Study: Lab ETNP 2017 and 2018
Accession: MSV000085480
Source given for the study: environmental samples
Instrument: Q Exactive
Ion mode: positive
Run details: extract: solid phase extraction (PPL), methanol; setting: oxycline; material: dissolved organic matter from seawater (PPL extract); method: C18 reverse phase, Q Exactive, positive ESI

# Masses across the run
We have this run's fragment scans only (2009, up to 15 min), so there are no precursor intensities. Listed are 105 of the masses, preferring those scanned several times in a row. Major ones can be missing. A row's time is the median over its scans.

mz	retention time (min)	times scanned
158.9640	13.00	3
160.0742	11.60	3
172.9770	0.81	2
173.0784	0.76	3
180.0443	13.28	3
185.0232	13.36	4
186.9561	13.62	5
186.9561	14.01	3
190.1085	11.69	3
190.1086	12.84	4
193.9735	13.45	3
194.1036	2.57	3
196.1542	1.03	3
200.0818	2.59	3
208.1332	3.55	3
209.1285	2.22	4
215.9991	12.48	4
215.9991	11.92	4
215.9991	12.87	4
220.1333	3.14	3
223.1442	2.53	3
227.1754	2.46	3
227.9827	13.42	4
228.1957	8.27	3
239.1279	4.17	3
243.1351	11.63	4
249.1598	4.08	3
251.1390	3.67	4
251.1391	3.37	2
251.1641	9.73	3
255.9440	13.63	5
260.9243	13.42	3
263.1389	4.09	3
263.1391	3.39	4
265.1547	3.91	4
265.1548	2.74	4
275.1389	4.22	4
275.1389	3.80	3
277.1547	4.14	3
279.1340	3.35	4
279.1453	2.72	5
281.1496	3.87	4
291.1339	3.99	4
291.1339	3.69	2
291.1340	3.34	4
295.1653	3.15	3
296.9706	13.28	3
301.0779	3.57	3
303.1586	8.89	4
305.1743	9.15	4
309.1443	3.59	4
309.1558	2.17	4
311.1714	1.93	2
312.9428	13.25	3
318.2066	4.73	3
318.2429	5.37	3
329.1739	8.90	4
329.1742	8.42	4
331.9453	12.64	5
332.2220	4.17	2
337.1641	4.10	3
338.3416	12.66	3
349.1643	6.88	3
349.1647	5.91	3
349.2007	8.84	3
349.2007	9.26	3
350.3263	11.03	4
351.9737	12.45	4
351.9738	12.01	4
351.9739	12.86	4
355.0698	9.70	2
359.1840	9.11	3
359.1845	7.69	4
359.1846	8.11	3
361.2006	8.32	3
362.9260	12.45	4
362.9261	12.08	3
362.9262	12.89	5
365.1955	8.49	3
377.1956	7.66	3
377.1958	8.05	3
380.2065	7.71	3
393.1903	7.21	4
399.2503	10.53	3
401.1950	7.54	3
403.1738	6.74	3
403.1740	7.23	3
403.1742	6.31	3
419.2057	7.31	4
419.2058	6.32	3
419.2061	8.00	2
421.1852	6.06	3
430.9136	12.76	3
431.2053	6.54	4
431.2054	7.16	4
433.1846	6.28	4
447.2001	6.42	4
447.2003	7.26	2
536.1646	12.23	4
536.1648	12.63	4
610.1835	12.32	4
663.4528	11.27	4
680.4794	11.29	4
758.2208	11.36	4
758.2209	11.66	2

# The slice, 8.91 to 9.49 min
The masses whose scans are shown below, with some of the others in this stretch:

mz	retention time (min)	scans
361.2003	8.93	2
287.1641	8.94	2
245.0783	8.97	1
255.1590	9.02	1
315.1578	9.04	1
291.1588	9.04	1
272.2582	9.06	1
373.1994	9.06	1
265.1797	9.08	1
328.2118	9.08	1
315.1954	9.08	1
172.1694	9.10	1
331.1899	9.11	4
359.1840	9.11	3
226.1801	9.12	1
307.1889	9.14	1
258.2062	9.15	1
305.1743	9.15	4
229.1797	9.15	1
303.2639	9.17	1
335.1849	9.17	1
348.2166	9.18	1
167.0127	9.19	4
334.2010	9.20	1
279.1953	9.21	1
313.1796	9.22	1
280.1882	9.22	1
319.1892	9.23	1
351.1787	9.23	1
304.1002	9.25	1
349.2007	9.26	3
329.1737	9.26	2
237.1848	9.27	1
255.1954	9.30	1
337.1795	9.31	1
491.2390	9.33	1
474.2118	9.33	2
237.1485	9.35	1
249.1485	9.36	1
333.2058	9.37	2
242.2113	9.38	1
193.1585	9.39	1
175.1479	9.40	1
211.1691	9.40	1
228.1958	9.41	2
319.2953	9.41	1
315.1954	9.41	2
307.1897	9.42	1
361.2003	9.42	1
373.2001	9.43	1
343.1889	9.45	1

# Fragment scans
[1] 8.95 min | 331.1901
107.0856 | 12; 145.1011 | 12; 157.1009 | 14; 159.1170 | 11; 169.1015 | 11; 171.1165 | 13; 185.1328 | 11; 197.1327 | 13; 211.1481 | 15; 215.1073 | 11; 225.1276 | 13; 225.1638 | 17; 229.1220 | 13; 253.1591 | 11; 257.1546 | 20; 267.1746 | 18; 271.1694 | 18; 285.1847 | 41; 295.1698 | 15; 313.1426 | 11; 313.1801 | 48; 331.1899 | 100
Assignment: Composition C20H27O4+; not identified further.
Fragment ions: 331.1899 precursor | 313.1801 C20H25O3+ (H2O lost) | 295.1698 C20H23O2+ (2 H2O lost) | 285.1847 C19H25O2+ (CH2O2 lost) | 271.1694 C18H23O2+ (C2H4O2 lost) | 267.1746 C19H23O+ (CH2O2 + H2O lost) | 257.1546 C17H21O2+ (C3H6O2 lost) | 253.1591 C18H21O+ (C2H6O3 lost) | 229.1220 C15H17O2+ | 225.1638 C17H21+ | 225.1276 C16H17O+ | 215.1073 C14H15O2+ | 211.1481 C16H19+ | 197.1327 C15H17+ | 185.1328 C14H17+ | 171.1165 C13H15+ | 169.1015 C13H13+ | 159.1170 C12H15+ | 157.1009 C12H13+ | 145.1011 C11H13+ | 107.0856 C8H11+

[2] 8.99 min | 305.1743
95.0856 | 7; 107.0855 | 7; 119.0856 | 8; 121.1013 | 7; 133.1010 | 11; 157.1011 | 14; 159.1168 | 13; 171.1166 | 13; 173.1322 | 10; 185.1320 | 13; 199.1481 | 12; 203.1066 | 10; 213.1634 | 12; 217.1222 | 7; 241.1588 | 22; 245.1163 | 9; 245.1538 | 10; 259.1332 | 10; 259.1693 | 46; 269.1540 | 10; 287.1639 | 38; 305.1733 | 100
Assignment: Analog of parthenolide (C=C1C(=O)OC2C1CCC(C)=CCCC1(C)OC21); mass difference +56.0262, +C3H4O. 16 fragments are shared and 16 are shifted. Ion C18H25O4+, neutral C18H24O4. The scaffold is a hypothesis.
Fragment ions: 305.1733 precursor | 287.1639 C18H23O3+ (H2O lost) | 269.1540 C18H21O2+ (2 H2O lost) | 259.1693 C17H23O2+ (CH2O2 lost) | 259.1332 C16H19O3+ (C2H6O lost) | 245.1538 C16H21O2+ (C2H4O2 lost) | 245.1163 C15H17O3+ (C3H8O lost) | 241.1588 C17H21O+ (CH2O2 + H2O lost) | 217.1222 C14H17O2+ (C4H8O2 lost) | 203.1066 C13H15O2+ | 185.1320 C14H17+ | 171.1166 C13H15+ | 159.1168 C12H15+ | 157.1011 C12H13+ | 133.1010 C10H13+ | 121.1013 C9H13+ | 119.0856 C9H11+ | 107.0855 C8H11+ | 95.0856 C7H11+

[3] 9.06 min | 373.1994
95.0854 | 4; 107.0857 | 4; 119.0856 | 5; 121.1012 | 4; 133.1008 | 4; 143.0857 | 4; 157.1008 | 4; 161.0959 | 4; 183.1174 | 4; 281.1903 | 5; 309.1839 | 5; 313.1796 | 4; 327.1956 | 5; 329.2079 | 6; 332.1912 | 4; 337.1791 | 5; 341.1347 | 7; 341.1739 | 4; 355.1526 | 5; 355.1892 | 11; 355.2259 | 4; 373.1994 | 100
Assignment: Composition C22H29O5+; not identified further. A better scan would help confirm this.
Fragment ions: 373.1994 precursor | 355.1892 C22H27O4+ (H2O lost) | 341.1739 C21H25O4+ (CH4O lost) | 337.1791 C22H25O3+ (2 H2O lost) | 327.1956 C21H27O3+ (CH2O2 lost) | 313.1796 C20H25O3+ (C2H4O2 lost) | 309.1839 C21H25O2+ (CH2O2 + H2O lost) | 281.1903 C20H25O+ (C2H4O4 lost) | 183.1174 C14H15+ | 161.0959 C11H13O+ | 157.1008 C12H13+ | 143.0857 C11H11+ | 133.1008 C10H13+ | 121.1012 C9H13+ | 119.0856 C9H11+ | 107.0857 C8H11+ | 95.0854 C7H11+

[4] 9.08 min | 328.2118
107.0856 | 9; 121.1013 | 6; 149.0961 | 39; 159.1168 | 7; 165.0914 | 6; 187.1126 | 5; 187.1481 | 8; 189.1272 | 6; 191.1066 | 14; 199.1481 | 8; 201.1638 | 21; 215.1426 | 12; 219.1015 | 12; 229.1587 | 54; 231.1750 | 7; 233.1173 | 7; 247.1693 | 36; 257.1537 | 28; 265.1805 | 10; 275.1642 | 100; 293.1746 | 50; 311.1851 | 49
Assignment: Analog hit: Isolactarorufin | CC1(C)CC2C(C1)C(C)(O)C13CC1(COC3=O)C2O | [M+NH4]+ | delta +44.0262 | +C2H4O. 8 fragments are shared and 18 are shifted. Likely C17H26O5, observed as [M+NH4]+. The scaffold is a hypothesis.
Fragment ions: 311.1851 C17H27O5+ (NH3 lost) | 293.1746 C17H25O4+ (H2O + NH3 lost) | 275.1642 C17H23O3+ (2 H2O + NH3 lost) | 265.1805 C16H25O3+ (CH5NO2 lost) | 257.1537 C17H21O2+ | 247.1693 C16H23O2+ | 229.1587 C16H21O+ | 215.1426 C15H19O+ | 165.0914 C10H13O2+ | 159.1168 C12H15+ | 149.0961 C10H13O+ | 121.1013 C9H13+ | 107.0856 C8H11+

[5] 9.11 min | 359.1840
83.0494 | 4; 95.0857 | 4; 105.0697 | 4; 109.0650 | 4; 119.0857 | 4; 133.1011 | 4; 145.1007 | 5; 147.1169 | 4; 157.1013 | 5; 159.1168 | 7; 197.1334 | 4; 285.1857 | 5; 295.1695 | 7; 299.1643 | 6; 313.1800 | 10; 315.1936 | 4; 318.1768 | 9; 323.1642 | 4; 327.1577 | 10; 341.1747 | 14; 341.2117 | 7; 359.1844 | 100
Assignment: Composition C21H27O5+; not identified further. A better scan would help confirm this.
Fragment ions: 359.1844 precursor | 341.1747 C21H25O4+ (H2O lost) | 323.1642 C21H23O3+ (2 H2O lost) | 313.1800 C20H25O3+ (CH2O2 lost) | 299.1643 C19H23O3+ (C2H4O2 lost) | 295.1695 C20H23O2+ (CH2O2 + H2O lost) | 285.1857 C19H25O2+ (C2H2O3 lost) | 197.1334 C15H17+ | 159.1168 C12H15+ | 157.1013 C12H13+ | 147.1169 C11H15+ | 145.1007 C11H13+ | 133.1011 C10H13+ | 119.0857 C9H11+ | 109.0650 C7H9O+ | 105.0697 C8H9+ | 95.0857 C7H11+ | 83.0494 C5H7O+

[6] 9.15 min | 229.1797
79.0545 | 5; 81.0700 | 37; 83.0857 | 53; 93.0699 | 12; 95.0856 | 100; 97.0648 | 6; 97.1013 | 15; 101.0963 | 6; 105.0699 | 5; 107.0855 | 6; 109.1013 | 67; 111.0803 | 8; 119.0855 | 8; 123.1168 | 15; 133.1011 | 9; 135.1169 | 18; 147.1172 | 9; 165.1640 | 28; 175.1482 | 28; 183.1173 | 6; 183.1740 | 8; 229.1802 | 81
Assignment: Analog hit: Brassylic acid | O=C(O)CCCCCCCCCCCC(=O)O | [M+H-H2O]+ | delta +2.0157 | +H2. (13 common, 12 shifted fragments) That gives C13H25O3+. Suggests two more hydrogens (a reduced form). The link is tentative.
Fragment ions: 229.1802 precursor | 183.1740 C12H23O+ (CH2O2 lost) | 175.1482 C13H19+ (3 H2O lost) | 165.1640 C12H21+ (CH2O2 + H2O lost) | 147.1172 C11H15+ | 135.1169 C10H15+ | 133.1011 C10H13+ | 123.1168 C9H15+ | 119.0855 C9H11+ | 111.0803 C7H11O+ | 109.1013 C8H13+ | 107.0855 C8H11+ | 105.0699 C8H9+ | 101.0963 C6H13O+ | 97.1013 C7H13+ | 97.0648 C6H9O+ | 95.0856 C7H11+ | 93.0699 C7H9+ | 83.0857 C6H11+ | 81.0700 C6H9+ | 79.0545 C6H7+

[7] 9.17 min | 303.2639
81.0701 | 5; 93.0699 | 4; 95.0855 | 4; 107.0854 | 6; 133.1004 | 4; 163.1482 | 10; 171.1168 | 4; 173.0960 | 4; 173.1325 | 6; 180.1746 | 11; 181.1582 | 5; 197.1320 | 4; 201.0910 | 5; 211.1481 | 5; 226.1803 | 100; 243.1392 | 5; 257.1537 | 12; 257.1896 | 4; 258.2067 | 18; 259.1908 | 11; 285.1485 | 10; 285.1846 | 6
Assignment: Ion formula probably C16H35N2O3+.
Fragment ions: 258.2067 C14H28NO3+ (C2H7N lost) | 226.1803 C13H24NO2+ | 163.1482 C12H19+ | 133.1004 C10H13+ | 107.0854 C8H11+ | 81.0701 C6H9+

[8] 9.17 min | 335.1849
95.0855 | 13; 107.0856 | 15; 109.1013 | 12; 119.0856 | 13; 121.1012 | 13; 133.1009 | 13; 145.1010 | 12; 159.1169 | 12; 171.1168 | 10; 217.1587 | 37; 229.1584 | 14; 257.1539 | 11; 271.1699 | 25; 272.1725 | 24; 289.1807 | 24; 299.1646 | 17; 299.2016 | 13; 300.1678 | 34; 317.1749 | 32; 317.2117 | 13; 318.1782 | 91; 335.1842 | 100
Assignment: Composition C19H27O5+; not identified further.
Fragment ions: 335.1842 precursor | 317.1749 C19H25O4+ (H2O lost) | 299.1646 C19H23O3+ (2 H2O lost) | 289.1807 C18H25O3+ (CH2O2 lost) | 271.1699 C18H23O2+ (CH2O2 + H2O lost) | 257.1539 C17H21O2+ (C2H6O3 lost) | 229.1584 C16H21O+ | 217.1587 C15H21O+ | 171.1168 C13H15+ | 159.1169 C12H15+ | 145.1010 C11H13+ | 133.1009 C10H13+ | 121.1012 C9H13+ | 119.0856 C9H11+ | 109.1013 C8H13+ | 107.0856 C8H11+ | 95.0855 C7H11+

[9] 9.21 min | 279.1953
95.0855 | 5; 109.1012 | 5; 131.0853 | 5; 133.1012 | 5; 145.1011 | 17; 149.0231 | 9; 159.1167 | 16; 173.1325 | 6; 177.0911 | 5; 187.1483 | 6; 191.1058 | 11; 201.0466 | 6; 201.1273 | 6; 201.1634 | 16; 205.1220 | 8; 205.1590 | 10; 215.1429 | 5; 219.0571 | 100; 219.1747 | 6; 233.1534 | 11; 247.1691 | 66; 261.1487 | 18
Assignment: Composition C17H27O3+; not identified further.
Fragment ions: 247.1691 C16H23O2+ (CH4O lost) | 233.1534 C15H21O2+ (C2H6O lost) | 219.1747 C15H23O+ (C2H4O2 lost) | 215.1429 C15H19O+ | 205.1590 C14H21O+ (C3H6O2 lost) | 205.1220 C13H17O2+ (C4H10O lost) | 201.1634 C15H21+ (C2H6O3 lost) | 201.1273 C14H17O+ | 191.1058 C12H15O2+ (C5H12O lost) | 187.1483 C14H19+ (C3H8O3 lost) | 177.0911 C11H13O2+ | 173.1325 C13H17+ | 159.1167 C12H15+ | 145.1011 C11H13+ | 133.1012 C10H13+ | 131.0853 C10H11+ | 109.1012 C8H13+ | 95.0855 C7H11+

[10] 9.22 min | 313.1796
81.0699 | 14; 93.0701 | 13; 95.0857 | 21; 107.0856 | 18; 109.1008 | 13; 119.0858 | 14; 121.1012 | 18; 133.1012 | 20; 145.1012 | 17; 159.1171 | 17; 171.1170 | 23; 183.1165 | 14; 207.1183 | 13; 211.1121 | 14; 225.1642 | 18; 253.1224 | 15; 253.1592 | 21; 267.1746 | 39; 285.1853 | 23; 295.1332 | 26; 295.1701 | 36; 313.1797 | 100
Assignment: Composition C20H25O3+; not identified further.
Fragment ions: 313.1797 precursor | 295.1701 C20H23O2+ (H2O lost) | 285.1853 C19H25O2+ (CO lost) | 267.1746 C19H23O+ (CH2O2 lost) | 253.1592 C18H21O+ (C2H4O2 lost) | 253.1224 C17H17O2+ (C3H8O lost) | 225.1642 C17H21+ (C3H4O3 lost) | 211.1121 C15H15O+ | 183.1165 C14H15+ | 171.1170 C13H15+ | 159.1171 C12H15+ | 145.1012 C11H13+ | 133.1012 C10H13+ | 121.1012 C9H13+ | 119.0858 C9H11+ | 109.1008 C8H13+ | 107.0856 C8H11+ | 95.0857 C7H11+ | 93.0701 C7H9+ | 81.0699 C6H9+

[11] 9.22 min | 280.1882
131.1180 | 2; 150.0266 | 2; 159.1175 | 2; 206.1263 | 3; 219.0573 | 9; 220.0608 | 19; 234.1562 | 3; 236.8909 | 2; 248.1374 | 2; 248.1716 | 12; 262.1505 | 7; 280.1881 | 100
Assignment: Composition C14H27NNaO3+; not identified further. Another ion of the same compound would help confirm this.

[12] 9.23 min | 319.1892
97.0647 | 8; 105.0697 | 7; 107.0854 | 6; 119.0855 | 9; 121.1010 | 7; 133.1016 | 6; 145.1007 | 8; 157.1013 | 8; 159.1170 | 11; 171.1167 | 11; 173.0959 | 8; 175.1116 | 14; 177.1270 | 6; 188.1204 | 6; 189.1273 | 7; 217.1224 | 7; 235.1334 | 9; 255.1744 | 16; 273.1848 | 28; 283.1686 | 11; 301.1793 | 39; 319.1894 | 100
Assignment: Level 3: related to the [M+H]+ ion of parthenolide, C=C1C(=O)OC2C1CCC(C)=CCCC1(C)OC21, with +C4H6O (+70.0419 Da). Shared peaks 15, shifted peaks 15. Formula C19H26O4, [M+H]+. The scaffold is a hypothesis.
Fragment ions: 319.1894 precursor | 301.1793 C19H25O3+ (H2O lost) | 283.1686 C19H23O2+ (2 H2O lost) | 273.1848 C18H25O2+ (CH2O2 lost) | 255.1744 C18H23O+ (CH2O2 + H2O lost) | 217.1224 C14H17O2+ | 189.1273 C13H17O+ | 177.1270 C12H17O+ | 175.1116 C12H15O+ | 173.0959 C12H13O+ | 171.1167 C13H15+ | 159.1170 C12H15+ | 157.1013 C12H13+ | 145.1007 C11H13+ | 133.1016 C10H13+ | 121.1010 C9H13+ | 119.0855 C9H11+ | 107.0854 C8H11+ | 105.0697 C8H9+

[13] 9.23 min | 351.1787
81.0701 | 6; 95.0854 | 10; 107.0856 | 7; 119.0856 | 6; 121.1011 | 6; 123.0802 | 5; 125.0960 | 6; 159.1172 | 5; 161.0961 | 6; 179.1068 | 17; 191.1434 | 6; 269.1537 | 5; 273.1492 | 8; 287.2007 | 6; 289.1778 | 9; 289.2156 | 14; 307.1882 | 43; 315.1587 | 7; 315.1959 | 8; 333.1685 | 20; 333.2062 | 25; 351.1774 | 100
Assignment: Ion formula probably C17H28NaO6+.
Fragment ions: 351.1774 precursor | 333.1685 C17H26NaO5+ (H2O lost) | 307.1882 C16H28NaO4+ (CO2 lost) | 289.1778 C16H26NaO3+ (CH2O3 lost) | 273.1492 C17H21O3+ | 191.1434 C13H19O+ | 179.1068 C11H15O2+ | 161.0961 C11H13O+ | 159.1172 C12H15+ | 125.0960 C8H13O+ | 123.0802 C8H11O+ | 121.1011 C9H13+ | 119.0856 C9H11+ | 107.0856 C8H11+ | 95.0854 C7H11+ | 81.0701 C6H9+

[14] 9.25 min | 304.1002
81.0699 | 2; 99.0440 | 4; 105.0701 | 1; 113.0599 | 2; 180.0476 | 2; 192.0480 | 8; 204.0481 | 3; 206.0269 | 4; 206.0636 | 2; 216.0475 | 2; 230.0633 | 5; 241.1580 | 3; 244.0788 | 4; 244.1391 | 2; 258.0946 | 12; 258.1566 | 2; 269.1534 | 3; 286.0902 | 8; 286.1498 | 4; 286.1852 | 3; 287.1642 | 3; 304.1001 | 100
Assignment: Likely formula C16H17NO3S ([M+H]+, ion C16H18NO3S+).
Chance of each structure for C16H17NO3S [M+H]+: 2-(2-phenoxy-1,3-thiazol-4-yl)cyclohexane-1-carboxylic acid, O=C(O)C1CCCCC1c1csc(Oc2ccccc2)n1: 0.19 | Cc1cc(C=O)c(C)n1-c1sc2c(c1C(=O)O)CCCC2: 0.16 | CCOc1ccc2nc(C3CC=CCC3C(=O)O)sc2c1: 0.08 | none of these: 0.57
Fragment ions: 304.1001 precursor | 286.0902 C16H16NO2S+ (H2O lost) | 258.0946 C15H16NOS+ (CH2O2 lost) | 244.0788 C14H14NOS+ (C2H4O2 lost) | 230.0633 C13H12NOS+ (C3H6O2 lost) | 216.0475 C12H10NOS+ (C4H8O2 lost) | 206.0636 C11H12NOS+ (C5H6O2 lost) | 206.0269 C10H8NO2S+ (C6H10O lost) | 204.0481 C11H10NOS+ | 192.0480 C10H10NOS+ | 180.0476 C9H10NOS+ | 113.0599 C6H9O2+ | 105.0701 C8H9+ | 99.0440 C5H7O2+ | 81.0699 C6H9+

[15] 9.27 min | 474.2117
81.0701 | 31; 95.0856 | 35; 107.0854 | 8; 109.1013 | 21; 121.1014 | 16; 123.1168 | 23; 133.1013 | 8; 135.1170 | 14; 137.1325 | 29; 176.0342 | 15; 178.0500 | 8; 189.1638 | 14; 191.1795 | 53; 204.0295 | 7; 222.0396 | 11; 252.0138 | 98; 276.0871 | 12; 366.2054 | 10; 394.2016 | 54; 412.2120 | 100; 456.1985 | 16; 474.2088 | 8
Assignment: Composition C25H32NO8+; not identified further. Likely class: Naphthopyrans.
Fragment ions: 474.2088 precursor | 412.2120 C24H30NO5+ (CH2O3 lost) | 394.2016 C24H28NO4+ (CH4O4 lost) | 366.2054 C23H28NO3+ | 276.0871 C14H14NO5+ | 252.0138 C10H6NO7+ | 222.0396 C10H8NO5+ | 204.0295 C10H6NO4+ | 191.1795 C14H23+ | 189.1638 C14H21+ | 178.0500 C9H8NO3+ | 176.0342 C9H6NO3+ | 137.1325 C10H17+ | 135.1170 C10H15+ | 133.1013 C10H13+ | 123.1168 C9H15+ | 121.1014 C9H13+ | 109.1013 C8H13+ | 107.0854 C8H11+ | 95.0856 C7H11+ | 81.0701 C6H9+

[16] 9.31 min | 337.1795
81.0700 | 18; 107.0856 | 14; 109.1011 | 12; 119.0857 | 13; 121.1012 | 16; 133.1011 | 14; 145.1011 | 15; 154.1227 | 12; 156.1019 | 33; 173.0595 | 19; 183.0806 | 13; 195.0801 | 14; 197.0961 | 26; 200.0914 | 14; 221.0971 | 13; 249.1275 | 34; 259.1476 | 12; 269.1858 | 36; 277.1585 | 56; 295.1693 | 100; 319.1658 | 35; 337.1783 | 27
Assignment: Ion formula probably C22H25O3+.
Fragment ions: 337.1783 precursor | 295.1693 C20H23O2+ (C2H2O lost) | 277.1585 C20H21O+ (C2H4O2 lost) | 259.1476 C20H19+ (C2H6O3 lost) | 249.1275 C18H17O+ (C4H8O2 lost) | 197.0961 C14H13O+ | 195.0801 C14H11O+ | 183.0806 C13H11O+ | 173.0595 C11H9O2+ | 145.1011 C11H13+ | 133.1011 C10H13+ | 121.1012 C9H13+ | 119.0857 C9H11+ | 109.1011 C8H13+ | 107.0856 C8H11+ | 81.0700 C6H9+

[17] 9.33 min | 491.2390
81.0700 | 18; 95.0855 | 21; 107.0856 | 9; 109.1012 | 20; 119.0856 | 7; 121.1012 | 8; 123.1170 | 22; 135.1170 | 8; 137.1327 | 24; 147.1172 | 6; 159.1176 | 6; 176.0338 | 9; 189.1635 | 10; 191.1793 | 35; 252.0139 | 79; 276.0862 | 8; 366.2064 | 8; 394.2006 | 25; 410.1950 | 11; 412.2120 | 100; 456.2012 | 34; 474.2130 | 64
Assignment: Likely formula C25H31NO8 ([M+NH4]+, ion C25H35N2O8+).
Fragment ions: 474.2130 C25H32NO8+ (NH3 lost) | 456.2012 C25H30NO7+ (H2O + NH3 lost) | 412.2120 C24H30NO5+ (CH5NO3 lost) | 410.1950 C24H28NO5+ | 394.2006 C24H28NO4+ | 366.2064 C23H28NO3+ | 276.0862 C14H14NO5+ | 252.0139 C10H6NO7+ | 191.1793 C14H23+ | 189.1635 C14H21+ | 176.0338 C9H6NO3+ | 159.1176 C12H15+ | 147.1172 C11H15+ | 137.1327 C10H17+ | 135.1170 C10H15+ | 123.1170 C9H15+ | 121.1012 C9H13+ | 119.0856 C9H11+ | 109.1012 C8H13+ | 107.0856 C8H11+ | 95.0855 C7H11+ | 81.0700 C6H9+

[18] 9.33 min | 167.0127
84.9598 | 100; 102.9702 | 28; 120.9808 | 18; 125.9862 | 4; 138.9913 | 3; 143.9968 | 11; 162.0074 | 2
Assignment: Reads as inorganic or metal-containing ion.

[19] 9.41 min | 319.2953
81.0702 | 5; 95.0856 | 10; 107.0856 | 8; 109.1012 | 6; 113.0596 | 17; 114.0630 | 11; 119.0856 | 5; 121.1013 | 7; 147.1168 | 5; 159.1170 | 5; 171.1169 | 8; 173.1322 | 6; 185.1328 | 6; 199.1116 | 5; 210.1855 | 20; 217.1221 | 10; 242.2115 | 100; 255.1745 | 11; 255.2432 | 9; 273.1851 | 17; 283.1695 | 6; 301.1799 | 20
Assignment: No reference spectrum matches. No formula scored well. By mass alone: 119.0856 C9H11+, 113.0596 C6H9O2+, 109.1012 C8H13+, 107.0856 C8H11+, 95.0856 C7H11+, 81.0702 C6H9+.

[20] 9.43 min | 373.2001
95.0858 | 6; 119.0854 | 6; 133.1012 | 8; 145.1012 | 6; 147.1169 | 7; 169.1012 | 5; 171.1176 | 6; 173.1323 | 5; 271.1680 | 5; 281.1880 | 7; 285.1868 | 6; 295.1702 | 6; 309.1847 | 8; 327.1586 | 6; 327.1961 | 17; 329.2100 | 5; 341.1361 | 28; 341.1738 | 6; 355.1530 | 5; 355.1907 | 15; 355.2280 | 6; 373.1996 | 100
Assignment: Ion formula probably C22H29O5+.
Fragment ions: 373.1996 precursor | 355.1907 C22H27O4+ (H2O lost) | 341.1738 C21H25O4+ (CH4O lost) | 329.2100 C21H29O3+ (CO2 lost) | 327.1961 C21H27O3+ (CH2O2 lost) | 327.1586 C20H23O4+ (C2H6O lost) | 309.1847 C21H25O2+ (CH2O2 + H2O lost) | 295.1702 C20H23O2+ (C2H6O3 lost) | 173.1323 C13H17+ | 171.1176 C13H15+ | 169.1012 C13H13+ | 147.1169 C11H15+ | 145.1012 C11H13+ | 133.1012 C10H13+ | 119.0854 C9H11+ | 95.0858 C7H11+

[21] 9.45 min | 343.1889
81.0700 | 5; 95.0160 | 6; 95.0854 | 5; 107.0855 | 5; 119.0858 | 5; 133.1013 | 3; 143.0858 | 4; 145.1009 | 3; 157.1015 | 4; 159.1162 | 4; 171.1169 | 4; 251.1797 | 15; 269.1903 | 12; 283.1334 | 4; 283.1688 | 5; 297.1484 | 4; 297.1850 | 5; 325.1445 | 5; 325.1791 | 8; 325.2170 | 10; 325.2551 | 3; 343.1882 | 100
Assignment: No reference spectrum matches. No formula scored well. Mass differences fit H2O to 325.1791, C2H6O to 297.1484, C2H4O2 to 283.1688. By mass alone: 171.1169 C13H15+, 159.1162 C12H15+, 157.1015 C12H13+, 145.1009 C11H13+, 143.0858 C11H11+, 133.1013 C10H13+, 119.0858 C9H11+, 107.0855 C8H11+, 95.0854 C7H11+, 81.0700 C6H9+.

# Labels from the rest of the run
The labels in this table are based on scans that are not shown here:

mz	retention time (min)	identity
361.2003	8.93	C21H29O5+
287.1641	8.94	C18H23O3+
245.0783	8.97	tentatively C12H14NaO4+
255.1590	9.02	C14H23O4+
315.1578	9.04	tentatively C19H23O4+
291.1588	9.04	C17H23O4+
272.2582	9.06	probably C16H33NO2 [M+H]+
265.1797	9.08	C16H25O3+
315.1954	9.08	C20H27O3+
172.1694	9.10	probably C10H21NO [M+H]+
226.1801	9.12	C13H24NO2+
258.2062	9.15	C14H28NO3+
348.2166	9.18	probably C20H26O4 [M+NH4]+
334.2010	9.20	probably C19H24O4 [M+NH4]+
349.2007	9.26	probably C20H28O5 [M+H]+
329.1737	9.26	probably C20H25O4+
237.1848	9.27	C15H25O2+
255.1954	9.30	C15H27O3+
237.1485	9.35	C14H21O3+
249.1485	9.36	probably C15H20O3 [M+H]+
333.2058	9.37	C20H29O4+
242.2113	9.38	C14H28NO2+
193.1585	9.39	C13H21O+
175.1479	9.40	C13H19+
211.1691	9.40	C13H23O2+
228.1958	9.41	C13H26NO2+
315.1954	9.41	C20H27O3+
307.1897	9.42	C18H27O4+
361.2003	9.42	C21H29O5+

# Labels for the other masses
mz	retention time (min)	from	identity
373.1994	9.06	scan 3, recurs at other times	probably C22H29O5+ (perhaps background, or a peak's tail)
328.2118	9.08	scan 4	probably C17H26O5 [M+NH4]+
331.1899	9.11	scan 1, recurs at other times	C20H27O4+ (perhaps background, or a peak's tail)
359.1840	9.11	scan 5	probably C21H27O5+
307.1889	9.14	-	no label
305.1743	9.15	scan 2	C18H25O4+
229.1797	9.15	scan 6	C13H25O3+
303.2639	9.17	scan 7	tentatively C16H35N2O3+
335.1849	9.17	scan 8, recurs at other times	C19H27O5+ (perhaps background, or a peak's tail)
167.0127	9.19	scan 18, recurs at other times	probably an inorganic or metal-containing ion (perhaps background, or a peak's tail)
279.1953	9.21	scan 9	C17H27O3+
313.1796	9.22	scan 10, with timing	probably [M+H-H2O]+ of the molecule that gives 348.2166 (C20H26O4)
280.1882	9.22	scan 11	probably C14H27NNaO3+
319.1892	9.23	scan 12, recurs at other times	probably C19H26O4 [M+H]+ (perhaps background, or a peak's tail)
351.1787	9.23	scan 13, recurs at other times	tentatively C17H28NaO6+ (perhaps background, or a peak's tail)
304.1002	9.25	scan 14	probably C16H17NO3S [M+H]+
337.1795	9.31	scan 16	tentatively C22H25O3+
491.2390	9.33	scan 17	probably C25H31NO8 [M+NH4]+
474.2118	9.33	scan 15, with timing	probably [M+H]+ of the molecule that gives 491.2390 (C25H31NO8)
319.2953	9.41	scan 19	no label
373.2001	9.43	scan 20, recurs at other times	tentatively C22H29O5+ (perhaps background, or a peak's tail)
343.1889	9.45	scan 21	no label

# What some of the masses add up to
- At 9.18 min, 2 masses probably come from one molecule, C20H26O4: 348.2166 [M+NH4]+ and 313.1796 [M+H-H2O]+.
- At 9.33 min, 2 masses probably come from one molecule, C25H31NO8: 491.2390 [M+NH4]+ and 474.2118 [M+H]+.